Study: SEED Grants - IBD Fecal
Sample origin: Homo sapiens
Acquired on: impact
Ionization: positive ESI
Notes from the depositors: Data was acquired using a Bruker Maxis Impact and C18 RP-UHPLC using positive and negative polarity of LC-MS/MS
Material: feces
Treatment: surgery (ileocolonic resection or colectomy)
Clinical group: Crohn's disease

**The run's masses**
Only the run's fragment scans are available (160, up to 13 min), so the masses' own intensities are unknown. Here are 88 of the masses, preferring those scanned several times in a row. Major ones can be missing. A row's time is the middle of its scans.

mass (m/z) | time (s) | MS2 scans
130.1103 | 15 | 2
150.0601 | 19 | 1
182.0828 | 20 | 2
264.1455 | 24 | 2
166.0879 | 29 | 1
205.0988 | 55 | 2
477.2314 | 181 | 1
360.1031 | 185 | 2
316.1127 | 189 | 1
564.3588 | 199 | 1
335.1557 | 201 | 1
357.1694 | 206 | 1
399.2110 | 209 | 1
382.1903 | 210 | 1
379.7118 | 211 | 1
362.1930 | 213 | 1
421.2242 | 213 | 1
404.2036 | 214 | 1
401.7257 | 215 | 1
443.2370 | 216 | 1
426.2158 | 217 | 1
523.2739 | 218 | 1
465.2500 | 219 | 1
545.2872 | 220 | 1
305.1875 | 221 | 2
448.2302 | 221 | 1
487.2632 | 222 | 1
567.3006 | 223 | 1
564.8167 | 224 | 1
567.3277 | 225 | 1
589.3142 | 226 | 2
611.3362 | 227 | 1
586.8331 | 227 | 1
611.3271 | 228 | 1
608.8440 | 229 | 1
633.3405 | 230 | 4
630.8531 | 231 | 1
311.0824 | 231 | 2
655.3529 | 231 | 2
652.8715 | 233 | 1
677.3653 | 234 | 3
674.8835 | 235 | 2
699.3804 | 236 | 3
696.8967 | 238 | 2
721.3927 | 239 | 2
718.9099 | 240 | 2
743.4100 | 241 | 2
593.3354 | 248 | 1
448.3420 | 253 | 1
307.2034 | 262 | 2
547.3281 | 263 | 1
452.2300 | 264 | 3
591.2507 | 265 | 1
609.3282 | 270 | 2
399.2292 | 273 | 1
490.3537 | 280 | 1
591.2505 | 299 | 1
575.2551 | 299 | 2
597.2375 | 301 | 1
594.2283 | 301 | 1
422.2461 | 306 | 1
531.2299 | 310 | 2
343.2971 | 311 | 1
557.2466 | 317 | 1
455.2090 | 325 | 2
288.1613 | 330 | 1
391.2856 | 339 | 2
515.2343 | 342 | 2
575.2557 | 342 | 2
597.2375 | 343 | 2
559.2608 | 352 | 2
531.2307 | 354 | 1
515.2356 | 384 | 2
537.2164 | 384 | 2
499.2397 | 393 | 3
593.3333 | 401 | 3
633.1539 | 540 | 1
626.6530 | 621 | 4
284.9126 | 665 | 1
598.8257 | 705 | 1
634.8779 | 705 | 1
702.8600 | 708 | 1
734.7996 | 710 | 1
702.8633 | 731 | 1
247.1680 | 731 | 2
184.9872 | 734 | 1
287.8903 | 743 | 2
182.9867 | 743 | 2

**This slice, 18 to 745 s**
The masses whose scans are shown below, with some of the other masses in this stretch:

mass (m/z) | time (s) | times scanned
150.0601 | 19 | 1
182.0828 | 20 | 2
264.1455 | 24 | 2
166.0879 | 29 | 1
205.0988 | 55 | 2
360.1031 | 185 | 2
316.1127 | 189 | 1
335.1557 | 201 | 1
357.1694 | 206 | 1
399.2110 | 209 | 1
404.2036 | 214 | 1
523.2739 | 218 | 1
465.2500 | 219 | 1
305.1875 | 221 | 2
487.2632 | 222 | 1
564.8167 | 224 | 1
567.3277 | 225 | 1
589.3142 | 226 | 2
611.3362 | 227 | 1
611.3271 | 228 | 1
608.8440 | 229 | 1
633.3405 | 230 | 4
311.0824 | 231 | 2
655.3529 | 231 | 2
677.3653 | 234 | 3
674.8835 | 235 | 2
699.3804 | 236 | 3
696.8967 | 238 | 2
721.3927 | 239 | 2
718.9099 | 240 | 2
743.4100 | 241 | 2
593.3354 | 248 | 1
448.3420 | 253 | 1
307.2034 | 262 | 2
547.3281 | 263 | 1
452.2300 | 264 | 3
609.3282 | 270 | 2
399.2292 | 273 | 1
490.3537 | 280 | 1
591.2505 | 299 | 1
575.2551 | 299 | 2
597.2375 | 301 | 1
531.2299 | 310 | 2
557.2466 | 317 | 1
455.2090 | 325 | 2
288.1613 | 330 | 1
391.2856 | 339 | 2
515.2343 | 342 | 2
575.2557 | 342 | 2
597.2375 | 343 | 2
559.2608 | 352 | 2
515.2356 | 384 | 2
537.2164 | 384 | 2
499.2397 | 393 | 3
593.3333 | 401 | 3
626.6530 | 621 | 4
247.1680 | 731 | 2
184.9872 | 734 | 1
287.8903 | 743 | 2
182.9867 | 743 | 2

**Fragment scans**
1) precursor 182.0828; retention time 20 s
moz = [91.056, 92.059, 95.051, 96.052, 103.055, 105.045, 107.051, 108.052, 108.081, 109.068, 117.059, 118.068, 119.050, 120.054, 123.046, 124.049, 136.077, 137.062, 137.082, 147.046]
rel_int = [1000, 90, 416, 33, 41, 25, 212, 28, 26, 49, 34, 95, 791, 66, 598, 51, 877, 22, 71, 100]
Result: Likely Tyrosine, NC(Cc1ccc(O)cc1)C(=O)O (C9H11NO3, [M+H]+). Estimated probability 0.90. Class: Carboxylic acids and derivatives.
Peak formulas, by exact mass: 91.056 C7H7+ benzyl/tropylium; 95.051 C6H7O+ (C3H5NO2 lost); 103.055 C8H7+ (CH5NO3 lost); 107.051 C7H7O+ hydroxybenzyl; 109.068 C7H9O+ (C2H3NO2 lost); 118.068 C8H8N+ (CH2O2 + H2O lost); 119.050 C8H7O+ (CH5NO2 lost); 123.046 C7H7O2+ (C2H5NO lost); 136.077 C8H10NO+ tyrosine immonium; 147.046 C9H7O2+ (H2O + NH3 lost)
Ranked candidates for C9H11NO3 [M+H]+: Tyrosine, NC(Cc1ccc(O)cc1)C(=O)O (90%); not listed (10%)

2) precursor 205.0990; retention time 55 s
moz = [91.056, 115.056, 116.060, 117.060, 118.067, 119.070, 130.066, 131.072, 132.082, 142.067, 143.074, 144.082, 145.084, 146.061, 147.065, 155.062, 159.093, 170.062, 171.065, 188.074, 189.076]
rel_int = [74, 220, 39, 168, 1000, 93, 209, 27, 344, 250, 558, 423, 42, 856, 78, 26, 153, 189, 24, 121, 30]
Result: Likely Tryptophan, NC(Cc1c[nH]c2ccccc12)C(=O)O (C11H12N2O2, [M+H]+). Estimated probability 0.72.
Peak formulas, by exact mass: 91.056 C7H7+; 115.056 C9H7+ (C2H6N2O2 lost); 118.067 C8H8N+ (C3H5NO2 lost); 130.066 C9H8N+ indolylmethyl (quinolinium); 132.082 C9H10N+ (C2H3NO2 lost); 142.067 C10H8N+ (CH5NO2 lost); 144.082 C10H10N+ (CH3NO2 lost); 146.061 C9H8NO+ (C2H5NO lost); 159.093 C10H11N2+ tryptophan immonium; 170.062 C11H8NO+ (H2O + NH3 lost); 188.074 C11H10NO2+ (NH3 lost)
Ranked candidates for C11H12N2O2 [M+H]+: Tryptophan, NC(Cc1c[nH]c2ccccc12)C(=O)O (72%); not listed (28%)

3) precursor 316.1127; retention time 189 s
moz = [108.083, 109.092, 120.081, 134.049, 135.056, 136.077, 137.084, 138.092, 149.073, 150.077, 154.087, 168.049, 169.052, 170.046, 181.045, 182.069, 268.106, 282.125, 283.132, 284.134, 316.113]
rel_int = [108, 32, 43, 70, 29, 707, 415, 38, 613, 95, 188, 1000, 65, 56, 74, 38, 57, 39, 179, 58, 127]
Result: Tentative composition C16H18N3O2S+. Estimated probability 0.66.
Peak formulas, by exact mass: 108.083 C7H10N+; 120.081 C8H10N+; 136.077 C8H10NO+; 149.073 C8H9N2O+; 154.087 C8H12NO2+; 168.049 C8H10NOS+; 181.045 C8H9N2OS+; 316.113 C16H18N3O2S+ (precursor)
Ranked candidates for C16H17N3O2S [M+H]+: Omeprazole 4-desmethylthioether, COc1ccc2nc(SCc3[nH]cc(C)c(=O)c3C)[nH]c2c1 (15%); not listed (85%)

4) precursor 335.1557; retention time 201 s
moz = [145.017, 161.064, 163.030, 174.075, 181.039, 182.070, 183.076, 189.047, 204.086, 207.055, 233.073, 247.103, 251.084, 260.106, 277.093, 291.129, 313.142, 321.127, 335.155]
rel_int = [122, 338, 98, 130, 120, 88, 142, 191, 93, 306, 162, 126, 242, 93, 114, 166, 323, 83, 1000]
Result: Reads as metal adduct ion. Estimated probability 0.70.

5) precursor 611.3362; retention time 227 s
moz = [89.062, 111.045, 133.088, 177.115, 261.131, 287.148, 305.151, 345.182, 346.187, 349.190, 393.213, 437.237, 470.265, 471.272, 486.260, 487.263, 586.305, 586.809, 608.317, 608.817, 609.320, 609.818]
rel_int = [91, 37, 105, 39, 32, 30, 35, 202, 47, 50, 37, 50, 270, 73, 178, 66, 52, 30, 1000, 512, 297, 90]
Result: Tentative composition C33H45N4O7+. What was isolated is the M+2 isotope of that ion.

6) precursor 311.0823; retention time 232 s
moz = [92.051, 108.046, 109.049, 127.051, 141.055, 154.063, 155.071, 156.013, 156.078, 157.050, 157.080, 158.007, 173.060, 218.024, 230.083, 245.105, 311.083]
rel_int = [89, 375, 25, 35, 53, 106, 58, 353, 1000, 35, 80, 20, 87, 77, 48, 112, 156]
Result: [M+H]+ of C12H14N4O4S; best candidate, uncertain: Sulfadimethoxine, COc1cc(NS(=O)(=O)c2ccc(N)cc2)nc(OC)n1. A better scan would help confirm this. Estimated probability 0.60.
Peak formulas, by exact mass: 92.051 C6H6N+; 108.046 C6H6NO+; 141.055 C7H9O3+; 154.063 C6H8N3O2+; 155.071 C8H11O3+; 156.013 C6H6NO2S+; 156.078 C6H10N3O2+; 218.024 C6H8N3O4S+ (C6H7N lost); 245.105 C12H13N4O2+ (H2O2S lost); 311.083 C12H15N4O4S+ (precursor)
Ranked candidates for C12H14N4O4S [M+H]+: Sulfadimethoxine, COc1cc(NS(=O)(=O)c2ccc(N)cc2)nc(OC)n1 (60%); sulphamoprine, COc1cc(OC)nc(NS(=O)(=O)c2ccc(N)cc2)n1 (9%); Sulfadoxine, COc1ncnc(NS(=O)(=O)c2ccc(N)cc2)c1OC (7%); not listed (24%)

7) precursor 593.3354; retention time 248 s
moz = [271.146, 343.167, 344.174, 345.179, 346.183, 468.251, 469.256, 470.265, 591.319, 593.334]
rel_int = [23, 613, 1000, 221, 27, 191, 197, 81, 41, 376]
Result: Ion C33H45N4O6+, likely [M+H]+ of C33H44N4O6; structure open. Estimated probability 0.72. Class: Tetrapyrroles and derivatives. A better scan would help confirm this.
Peak formulas, by exact mass: 468.251 C26H34N3O5+; 469.256 C30H33N2O3+; 470.265 C26H36N3O5+; 593.334 C33H45N4O6+ (precursor)
Ranked candidates for C33H44N4O6 [M+H]+: CCC1=C(C)C(=O)NC1CC1=NC(=Cc2[nH]c(CC3NC(=O)C(CC)C3C)c(C)c2CCC(=O)O)C(CCC(=O)O)=C1C (in silico) (9%); CCC=C(C)C(Cc1[nH]c(C=C2N=C(CC3NC(=O)C(C)=C3CC)C(C)=C2CCC(=O)O)c(CCC(=O)O)c1C)NC=O (3%); not listed (88%)

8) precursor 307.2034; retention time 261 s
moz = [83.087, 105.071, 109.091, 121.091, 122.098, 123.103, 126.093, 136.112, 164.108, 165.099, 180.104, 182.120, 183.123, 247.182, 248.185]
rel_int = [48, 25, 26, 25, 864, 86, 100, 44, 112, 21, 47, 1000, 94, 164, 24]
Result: Tentative composition C17H27N2O3+. Estimated probability 0.51.
Peak formulas, by exact mass: 83.087 C6H11+; 122.098 C8H12N+; 126.093 C7H12NO+; 136.112 C9H14N+; 164.108 C10H14NO+; 180.104 C10H14NO2+; 182.120 C10H16NO2+; 247.182 C15H23N2O+ (C2H4O2 lost)

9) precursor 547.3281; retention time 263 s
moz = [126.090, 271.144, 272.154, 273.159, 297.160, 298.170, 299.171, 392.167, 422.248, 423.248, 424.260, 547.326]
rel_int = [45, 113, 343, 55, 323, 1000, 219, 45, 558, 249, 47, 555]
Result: Tentative composition C32H43N4O4+. A better scan would help confirm this. Estimated probability 0.71.
Peak formulas, by exact mass: 392.167 C22H22N3O4+; 424.260 C25H34N3O3+

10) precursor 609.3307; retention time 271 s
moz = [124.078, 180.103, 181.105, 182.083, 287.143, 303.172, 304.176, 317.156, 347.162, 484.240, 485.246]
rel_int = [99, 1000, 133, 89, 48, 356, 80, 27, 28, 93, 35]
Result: Ion C33H45N4O7+, likely [M+H]+ of C33H44N4O7; structure open. Estimated probability 0.87. Class: Tetrapyrroles and derivatives.
Peak formulas, by exact mass: 124.078 C7H10NO+; 180.103 C10H14NO2+; 182.083 C9H12NO3+; 484.240 C27H34NO7+

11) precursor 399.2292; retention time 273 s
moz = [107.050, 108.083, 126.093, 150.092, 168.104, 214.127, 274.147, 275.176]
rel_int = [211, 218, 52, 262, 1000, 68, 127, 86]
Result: Ion C23H31N2O4+, likely [M+H]+ of C23H30N2O4; structure open. A better scan would help confirm this. Estimated probability 0.75.
Peak formulas, by exact mass: 107.050 C7H7O+; 108.083 C7H10N+; 126.093 C7H12NO+; 150.092 C9H12NO+; 168.104 C9H14NO2+; 214.127 C14H16NO+; 274.147 C16H20NO3+; 275.176 C16H23N2O2+

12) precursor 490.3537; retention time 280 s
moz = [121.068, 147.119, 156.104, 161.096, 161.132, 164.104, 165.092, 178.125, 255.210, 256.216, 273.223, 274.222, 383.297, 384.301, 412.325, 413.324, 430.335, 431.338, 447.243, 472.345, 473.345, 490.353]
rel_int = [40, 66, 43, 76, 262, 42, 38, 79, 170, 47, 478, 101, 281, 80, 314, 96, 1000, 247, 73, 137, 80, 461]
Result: Ion C29H48NO5+, likely [M+H]+ of C29H47NO5; structure open. Estimated probability 0.85. Class: Steroids and steroid derivatives. A better scan would help confirm this.
Peak formulas, by exact mass: 147.119 C11H15+; 156.104 C8H14NO2+; 161.096 C11H13O+; 161.132 C12H17+; 178.125 C11H16NO+; 255.210 C19H27+; 273.223 C19H29O+; 274.222 C18H28NO+; 383.297 C26H39O2+; 412.325 C27H42NO2+ (C2H6O3 lost); 430.335 C27H44NO3+ (C2H4O2 lost); 472.345 C29H46NO4+ (H2O lost); 490.353 C29H48NO5+ (precursor)
Ranked candidates for C29H47NO5 [M+H]+: CC(=O)OC1CC(CO)CNC12OC1CC3C4CCC5CC(O)CCC5(C)C4CCC3(C)C1C2C (in silico) (14%); not listed (86%)

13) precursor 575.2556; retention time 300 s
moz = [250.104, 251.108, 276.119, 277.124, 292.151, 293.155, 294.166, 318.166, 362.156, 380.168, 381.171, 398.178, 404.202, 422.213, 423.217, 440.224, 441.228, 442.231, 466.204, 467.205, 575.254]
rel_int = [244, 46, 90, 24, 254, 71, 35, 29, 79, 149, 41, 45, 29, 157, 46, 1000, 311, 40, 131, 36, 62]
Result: [M+H]+ of C33H35FN2O6: para-Hydroxyatorvastatin, CC(C)c1c(C(=O)Nc2ccc(O)cc2)c(-c2ccccc2)c(-c2ccc(F)cc2)n1CCC(O)CC(O)CC(=O)O, or an isomer much like it. Estimated probability 0.98. Class: Pyrroles.
Peak formulas, by exact mass: 250.104 C17H13FN+; 276.119 C19H15FN+; 292.151 C20H19FN+; 575.254 C33H36FN2O6+ (precursor)
Ranked candidates for C33H35FN2O6 [M+H]+: para-Hydroxyatorvastatin, CC(C)c1c(C(=O)Nc2ccc(O)cc2)c(-c2ccccc2)c(-c2ccc(F)cc2)n1CCC(O)CC(O)CC(=O)O (45%); ortho-Hydroxyatorvastatin, CC(C)c1c(C(=O)Nc2ccccc2O)c(-c2ccccc2)c(-c2ccc(F)cc2)n1CCC(O)CC(O)CC(=O)O (12%); not listed (43%)

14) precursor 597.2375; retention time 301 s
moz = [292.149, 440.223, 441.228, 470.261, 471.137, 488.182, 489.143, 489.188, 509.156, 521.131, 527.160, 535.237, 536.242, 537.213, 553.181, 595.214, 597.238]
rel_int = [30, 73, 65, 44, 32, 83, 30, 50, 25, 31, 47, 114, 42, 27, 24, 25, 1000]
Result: Elutes with scan 13, and together they fit one molecule, C33H35FN2O6, as [M+H]+ there and [M+Na]+ here. Going by this scan only: [M+Na]+ of C33H35FN2O6; best candidate, uncertain: ortho-Hydroxyatorvastatin, CC(C)c1c(C(=O)Nc2ccccc2O)c(-c2ccccc2)c(-c2ccc(F)cc2)n1CCC(O)CC(O)CC(=O)O. Estimated probability 0.70.
Peak formulas, by exact mass: 489.143 C25H23FN2NaO6+; 509.156 C28H23FN2NaO5+ (C5H12O lost); 527.160 C28H25FN2NaO6+ (C5H10 lost); 537.213 C32H31FNaO5+ (CH4N2O lost); 553.181 C30H27FN2NaO6+ (C3H8 lost); 597.238 C33H35FN2NaO6+ (precursor)
Ranked candidates for C33H35FN2O6 [M+Na]+: ortho-Hydroxyatorvastatin, CC(C)c1c(C(=O)Nc2ccccc2O)c(-c2ccccc2)c(-c2ccc(F)cc2)n1CCC(O)CC(O)CC(=O)O (70%); not listed (30%)

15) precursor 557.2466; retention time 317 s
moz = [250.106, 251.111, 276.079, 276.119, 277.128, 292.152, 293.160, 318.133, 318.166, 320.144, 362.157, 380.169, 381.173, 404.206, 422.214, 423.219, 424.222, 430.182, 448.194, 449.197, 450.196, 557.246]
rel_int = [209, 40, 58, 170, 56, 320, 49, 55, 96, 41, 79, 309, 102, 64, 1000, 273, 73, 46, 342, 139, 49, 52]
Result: [M+H]+ of C33H33FN2O5; a weak lead is O-Hydroxyatorvastatin lactone, CC(C)c1c(C(=O)Nc2ccccc2O)c(-c2ccccc2)c(-c2ccc(F)cc2)n1CCC1CC(O)CC(=O)O1 or something close to it. Estimated probability 0.50. Class: Pyrroles.
Peak formulas, by exact mass: 250.106 C17H13FN+; 276.119 C19H15FN+; 292.152 C20H19FN+; 318.166 C22H21FN+; 557.246 C33H34FN2O5+ (precursor)
Ranked candidates for C33H33FN2O5 [M+H]+: O-Hydroxyatorvastatin lactone, CC(C)c1c(C(=O)Nc2ccccc2O)c(-c2ccccc2)c(-c2ccc(F)cc2)n1CCC1CC(O)CC(=O)O1 (16%); P-Hydroxyatorvastatin lactone, CC(C)c1c(C(=O)Nc2ccc(O)cc2)c(-c2ccccc2)c(-c2ccc(F)cc2)n1CCC1CC(O)CC(=O)O1 (9%); not listed (75%)

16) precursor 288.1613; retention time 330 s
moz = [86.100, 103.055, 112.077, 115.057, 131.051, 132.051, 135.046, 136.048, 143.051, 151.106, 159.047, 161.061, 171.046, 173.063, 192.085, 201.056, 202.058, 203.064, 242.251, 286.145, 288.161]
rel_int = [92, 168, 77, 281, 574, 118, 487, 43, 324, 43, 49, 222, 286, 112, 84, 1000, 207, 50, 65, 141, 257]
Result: The ion is C17H22NO3+. A better scan would help confirm this. Estimated probability 0.94.
Peak formulas, by exact mass: 103.055 C8H7+; 112.077 C6H10NO+; 115.057 C9H7+; 131.051 C9H7O+; 135.046 C8H7O2+; 143.051 C10H7O+; 159.047 C10H7O2+; 161.061 C10H9O2+; 171.046 C11H7O2+; 173.063 C11H9O2+; 192.085 C14H10N+; 201.056 C12H9O3+ (C5H13N lost); 288.161 C17H22NO3+ (precursor)

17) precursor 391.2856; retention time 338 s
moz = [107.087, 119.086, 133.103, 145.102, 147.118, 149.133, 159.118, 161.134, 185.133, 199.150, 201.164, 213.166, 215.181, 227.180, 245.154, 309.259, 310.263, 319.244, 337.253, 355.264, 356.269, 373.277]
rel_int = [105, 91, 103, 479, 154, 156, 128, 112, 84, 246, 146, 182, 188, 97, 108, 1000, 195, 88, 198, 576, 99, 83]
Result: [M+H]+ of C24H38O4; best candidate, uncertain: 12-Ketolithocholic acid, CC(CCC(=O)O)C1CCC2C3CCC4CC(O)CCC4(C)C3CC(=O)C12C. Estimated probability 0.56. Class: Steroids and steroid derivatives.
Peak formulas, by exact mass: 107.087 C8H11+; 119.086 C9H11+; 133.103 C10H13+; 145.102 C11H13+; 147.118 C11H15+; 149.133 C11H17+; 159.118 C12H15+; 161.134 C12H17+; 185.133 C14H17+; 199.150 C15H19+; 201.164 C15H21+; 213.166 C16H21+; 215.181 C16H23+; 227.180 C17H23+; 245.154 C16H21O2+; 309.259 C23H33+; 319.244 C24H31+; 337.253 C24H33O+ (3 H2O lost); 355.264 C24H35O2+ (2 H2O lost); 373.277 C24H37O3+ (H2O lost)
Ranked candidates for C24H38O4 [M+H]+: 12-Ketolithocholic acid, CC(CCC(=O)O)C1CCC2C3CCC4CC(O)CCC4(C)C3CC(=O)C12C (56%); CC(CC(O)C(=O)O)C1CCC2C3CCC4CCCCC4(C)C3CC(=O)C12C (5%); 7beta-Hydroxy-12-oxo-5beta-cholan-24-oic Acid, CC(CCC(=O)O)C1CCC2C3C(O)CC4CCCCC4(C)C3CC(=O)C12C (4%); not listed (35%)

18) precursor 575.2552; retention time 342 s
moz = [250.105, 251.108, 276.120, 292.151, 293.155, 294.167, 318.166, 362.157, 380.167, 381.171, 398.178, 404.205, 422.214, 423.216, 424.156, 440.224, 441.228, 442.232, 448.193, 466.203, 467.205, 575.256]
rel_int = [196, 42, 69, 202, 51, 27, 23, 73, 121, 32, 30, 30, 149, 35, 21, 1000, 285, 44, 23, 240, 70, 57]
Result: [M+H]+ of C33H35FN2O6: para-Hydroxyatorvastatin, CC(C)c1c(C(=O)Nc2ccc(O)cc2)c(-c2ccccc2)c(-c2ccc(F)cc2)n1CCC(O)CC(O)CC(=O)O, or an isomer much like it. Estimated probability 0.94.
Peak formulas, by exact mass: 250.105 C17H13FN+; 276.120 C19H15FN+; 292.151 C20H19FN+; 575.256 C33H36FN2O6+ (precursor)

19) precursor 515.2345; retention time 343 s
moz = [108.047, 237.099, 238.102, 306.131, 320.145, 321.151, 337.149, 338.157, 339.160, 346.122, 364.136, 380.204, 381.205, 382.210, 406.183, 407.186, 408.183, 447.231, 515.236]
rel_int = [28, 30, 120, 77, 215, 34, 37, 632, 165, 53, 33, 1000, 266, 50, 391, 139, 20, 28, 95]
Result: Ion C31H32FN2O4+, likely [M+H]+ of C31H31FN2O4; structure open. Estimated probability 0.84.
Ranked candidates for C31H31FN2O4 [M+H]+: CC(C)c1c(C(=O)Nc2ccc(O)cc2)c(-c2ccccc2)c(-c2ccc(F)cc2)n1CCCCC(=O)O (in silico) (16%); not listed (84%)

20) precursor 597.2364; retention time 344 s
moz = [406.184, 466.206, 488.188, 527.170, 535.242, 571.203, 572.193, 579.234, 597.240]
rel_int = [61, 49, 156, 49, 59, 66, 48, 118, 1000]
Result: Comes out with scan 18, and the two masses fit one molecule, C33H35FN2O6, as [M+H]+ there and [M+Na]+ here. Without that clue: [M+Na]+ of C33H35FN2O6; a weak lead is ortho-Hydroxyatorvastatin, CC(C)c1c(C(=O)Nc2ccccc2O)c(-c2ccccc2)c(-c2ccc(F)cc2)n1CCC(O)CC(O)CC(=O)O or something close to it. Estimated probability 0.60.
Peak formulas, by exact mass: 527.170 C28H25FN2NaO6+ (C5H10 lost); 535.242 C32H33FN2NaO3+ (CH2O3 lost); 579.234 C33H33FN2NaO5+ (H2O lost); 597.240 C33H35FN2NaO6+ (precursor)
Ranked candidates for C33H35FN2O6 [M+Na]+: ortho-Hydroxyatorvastatin, CC(C)c1c(C(=O)Nc2ccccc2O)c(-c2ccccc2)c(-c2ccc(F)cc2)n1CCC(O)CC(O)CC(=O)O (50%); not listed (50%)

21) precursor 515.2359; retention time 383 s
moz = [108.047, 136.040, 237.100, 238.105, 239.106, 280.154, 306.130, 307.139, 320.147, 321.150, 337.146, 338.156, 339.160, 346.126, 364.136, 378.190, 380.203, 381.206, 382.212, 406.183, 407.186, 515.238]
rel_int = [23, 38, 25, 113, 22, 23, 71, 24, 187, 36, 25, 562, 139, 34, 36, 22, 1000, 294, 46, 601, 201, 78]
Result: Ion C31H32FN2O4+, likely [M+H]+ of C31H31FN2O4; structure open. Estimated probability 0.84.
Peak formulas, by exact mass: 238.105 C16H13FN+; 515.238 C31H32FN2O4+ (precursor)
Ranked candidates for C31H31FN2O4 [M+H]+: CC(C)c1c(C(=O)Nc2ccc(O)cc2)c(-c2ccccc2)c(-c2ccc(F)cc2)n1CCCCC(=O)O (in silico) (16%); not listed (84%)

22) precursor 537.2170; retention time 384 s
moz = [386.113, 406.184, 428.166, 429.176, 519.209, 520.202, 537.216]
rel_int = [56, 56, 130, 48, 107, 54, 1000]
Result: Comes out with scan 21, and the two masses fit one molecule, C31H31FN2O4, as [M+H]+ there and [M+Na]+ here. So this ion is probably C31H31FN2NaO4+.
Peak formulas, by exact mass: 519.209 C31H29FN2NaO3+ (H2O lost); 537.216 C31H31FN2NaO4+ (precursor)

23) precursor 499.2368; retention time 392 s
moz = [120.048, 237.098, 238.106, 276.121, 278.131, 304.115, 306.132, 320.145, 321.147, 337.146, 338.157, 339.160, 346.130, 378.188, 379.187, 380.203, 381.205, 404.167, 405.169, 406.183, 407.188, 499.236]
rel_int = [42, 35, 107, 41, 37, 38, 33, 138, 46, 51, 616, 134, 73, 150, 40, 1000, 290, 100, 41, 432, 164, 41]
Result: [M+H]+ of C31H31FN2O3; best candidate, uncertain: CC(C)c1c(C(=O)Nc2ccccc2)c(-c2ccccc2)c(-c2ccc(F)cc2)n1CCCCC(=O)O. A better scan would help confirm this. Estimated probability 0.69.
Peak formulas, by exact mass: 120.048 C4H7FNO2+; 238.106 C16H13FN+; 276.121 C19H15FN+; 337.146 C25H18F+; 346.130 C22H17FNO2+
Ranked candidates for C31H31FN2O3 [M+H]+: CC(C)c1c(C(=O)Nc2ccccc2)c(-c2ccccc2)c(-c2ccc(F)cc2)n1CCCCC(=O)O (69%); not listed (31%)

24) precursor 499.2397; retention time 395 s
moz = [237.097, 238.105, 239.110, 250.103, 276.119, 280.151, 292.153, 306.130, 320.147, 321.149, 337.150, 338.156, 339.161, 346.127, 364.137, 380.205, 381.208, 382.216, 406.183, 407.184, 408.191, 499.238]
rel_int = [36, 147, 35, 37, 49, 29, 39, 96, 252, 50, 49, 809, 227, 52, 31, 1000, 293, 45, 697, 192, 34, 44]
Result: [M+H]+ of C31H31FN2O3; best candidate, uncertain: CC(C)c1c(C(=O)Nc2ccccc2)c(-c2ccccc2)c(-c2ccc(F)cc2)n1CCCCC(=O)O. Estimated probability 0.69. Class: Pyrroles. A better scan would help confirm this.
Peak formulas, by exact mass: 238.105 C16H13FN+; 276.119 C19H15FN+; 346.127 C22H17FNO2+; 382.216 C27H28NO+; 499.238 C31H32FN2O3+ (precursor)
Ranked candidates for C31H31FN2O3 [M+H]+: CC(C)c1c(C(=O)Nc2ccccc2)c(-c2ccccc2)c(-c2ccc(F)cc2)n1CCCCC(=O)O (69%); not listed (31%)

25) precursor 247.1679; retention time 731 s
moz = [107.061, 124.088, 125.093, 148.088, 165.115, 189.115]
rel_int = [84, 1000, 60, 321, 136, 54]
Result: Tentative composition C12H19N6+. Estimated probability 0.74.
Peak formulas, by exact mass: 107.061 C6H7N2+; 124.088 C6H10N3+; 148.088 C8H10N3+ (C4H9N3 lost); 165.115 C8H13N4+ (C4H6N2 lost); 189.115 C10H13N4+ (C2H6N2 lost)

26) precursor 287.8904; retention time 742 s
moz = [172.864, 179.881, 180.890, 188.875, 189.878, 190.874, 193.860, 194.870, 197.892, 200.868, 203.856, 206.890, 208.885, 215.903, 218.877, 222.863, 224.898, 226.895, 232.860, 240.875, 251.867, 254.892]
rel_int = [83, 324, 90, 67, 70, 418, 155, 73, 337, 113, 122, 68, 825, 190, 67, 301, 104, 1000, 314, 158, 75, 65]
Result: Reads as inorganic or metal-containing ion. Estimated probability 0.80.

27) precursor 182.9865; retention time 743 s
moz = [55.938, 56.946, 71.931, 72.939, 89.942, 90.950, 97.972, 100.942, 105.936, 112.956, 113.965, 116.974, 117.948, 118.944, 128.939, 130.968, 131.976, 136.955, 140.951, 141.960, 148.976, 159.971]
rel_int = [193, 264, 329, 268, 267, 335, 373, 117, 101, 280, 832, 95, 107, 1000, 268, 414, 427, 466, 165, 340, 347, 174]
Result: Reads as inorganic or metal-containing ion. Estimated probability 0.80.

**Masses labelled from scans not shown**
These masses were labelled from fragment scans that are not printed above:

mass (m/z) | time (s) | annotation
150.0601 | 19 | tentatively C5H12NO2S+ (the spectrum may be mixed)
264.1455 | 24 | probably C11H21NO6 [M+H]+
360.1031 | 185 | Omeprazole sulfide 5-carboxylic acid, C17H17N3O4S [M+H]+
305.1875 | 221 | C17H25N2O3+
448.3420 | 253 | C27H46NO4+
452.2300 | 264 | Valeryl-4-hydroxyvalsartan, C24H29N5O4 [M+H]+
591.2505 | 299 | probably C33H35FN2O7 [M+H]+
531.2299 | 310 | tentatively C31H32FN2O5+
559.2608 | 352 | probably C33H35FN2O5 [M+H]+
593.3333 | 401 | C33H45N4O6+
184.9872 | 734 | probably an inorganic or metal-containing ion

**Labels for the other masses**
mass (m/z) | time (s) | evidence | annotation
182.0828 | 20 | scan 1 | likely Tyrosine, C9H11NO3 [M+H]+
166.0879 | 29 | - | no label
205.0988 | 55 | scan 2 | likely Tryptophan, C11H12N2O2 [M+H]+
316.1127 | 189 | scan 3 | tentatively C16H18N3O2S+
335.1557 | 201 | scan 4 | probably a metal adduct ion
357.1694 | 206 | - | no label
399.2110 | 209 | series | likely a PEG-type polymer or detergent, one of a series with steps of C2H4O
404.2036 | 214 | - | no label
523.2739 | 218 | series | likely a PEG-type polymer or detergent, one of a series with steps of C2H4O
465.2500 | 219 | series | likely a PEG-type polymer or detergent, one of a series with steps of C2H4O
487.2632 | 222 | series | likely a PEG-type polymer or detergent, one of a series with steps of C2H4O
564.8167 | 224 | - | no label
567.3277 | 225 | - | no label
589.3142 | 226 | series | likely a PEG-type polymer or detergent, one of a series with steps of C2H4O
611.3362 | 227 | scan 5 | perhaps an isotope peak of C33H45N4O7+
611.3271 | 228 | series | likely a PEG-type polymer or detergent, one of a series with steps of C2H4O
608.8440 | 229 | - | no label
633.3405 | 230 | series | likely a PEG-type polymer or detergent, one of a series with steps of C2H4O
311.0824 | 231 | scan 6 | tentatively Sulfadimethoxine, C12H14N4O4S [M+H]+, often an added standard
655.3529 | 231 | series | likely a PEG-type polymer or detergent, one of a series with steps of C2H4O
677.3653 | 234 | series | likely a PEG-type polymer or detergent, one of a series with steps of C2H4O
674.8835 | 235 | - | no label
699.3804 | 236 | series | likely a PEG-type polymer or detergent, one of a series with steps of C2H4O
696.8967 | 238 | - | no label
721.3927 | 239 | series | likely a PEG-type polymer or detergent, one of a series with steps of C2H4O
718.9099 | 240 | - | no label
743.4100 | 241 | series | likely a PEG-type polymer or detergent, one of a series with steps of C2H4O
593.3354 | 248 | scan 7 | probably C33H44N4O6 [M+H]+
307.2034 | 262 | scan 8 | tentatively C17H27N2O3+
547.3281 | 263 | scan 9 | tentatively C32H43N4O4+
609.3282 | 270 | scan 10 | probably C33H44N4O7 [M+H]+
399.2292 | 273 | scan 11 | probably C23H30N2O4 [M+H]+
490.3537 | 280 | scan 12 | probably C29H47NO5 [M+H]+
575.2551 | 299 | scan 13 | para-Hydroxyatorvastatin or an isomer, C33H35FN2O6 [M+H]+
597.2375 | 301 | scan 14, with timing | tentatively ortho-Hydroxyatorvastatin, C33H35FN2O6 [M+Na]+, though it may just be [M+Na]+ of the molecule that gives 575.2551 (para-Hydroxyatorvastatin or an isomer)
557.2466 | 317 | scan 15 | tentatively O-Hydroxyatorvastatin lactone or an isomer, C33H33FN2O5 [M+H]+
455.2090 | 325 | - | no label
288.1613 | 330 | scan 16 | probably C17H22NO3+
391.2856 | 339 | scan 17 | tentatively 12-Ketolithocholic acid, C24H38O4 [M+H]+
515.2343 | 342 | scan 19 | probably C31H31FN2O4 [M+H]+
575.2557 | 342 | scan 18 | para-Hydroxyatorvastatin or an isomer, C33H35FN2O6 [M+H]+
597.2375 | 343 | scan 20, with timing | tentatively ortho-Hydroxyatorvastatin or an isomer, C33H35FN2O6 [M+Na]+, though it may just be [M+Na]+ of the molecule that gives 575.2557 (para-Hydroxyatorvastatin or an isomer)
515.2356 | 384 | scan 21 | probably C31H31FN2O4 [M+H]+
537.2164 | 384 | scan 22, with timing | probably [M+Na]+ of the molecule that gives 515.2356 (C31H31FN2O4)
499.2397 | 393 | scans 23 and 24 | tentatively CC(C)c1c(C(=O)Nc2ccccc2)c(-c2ccccc2)c(-c2ccc(F)cc2)n1CCCCC(=O)O, C31H31FN2O3 [M+H]+
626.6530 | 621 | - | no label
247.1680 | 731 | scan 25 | tentatively C12H19N6+
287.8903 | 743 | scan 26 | probably an inorganic or metal-containing ion
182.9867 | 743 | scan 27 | probably an inorganic or metal-containing ion

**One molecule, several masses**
- At 384 s, 2 masses probably come from one molecule, C31H31FN2O4: 515.2356 [M+H]+ and 537.2164 [M+Na]+.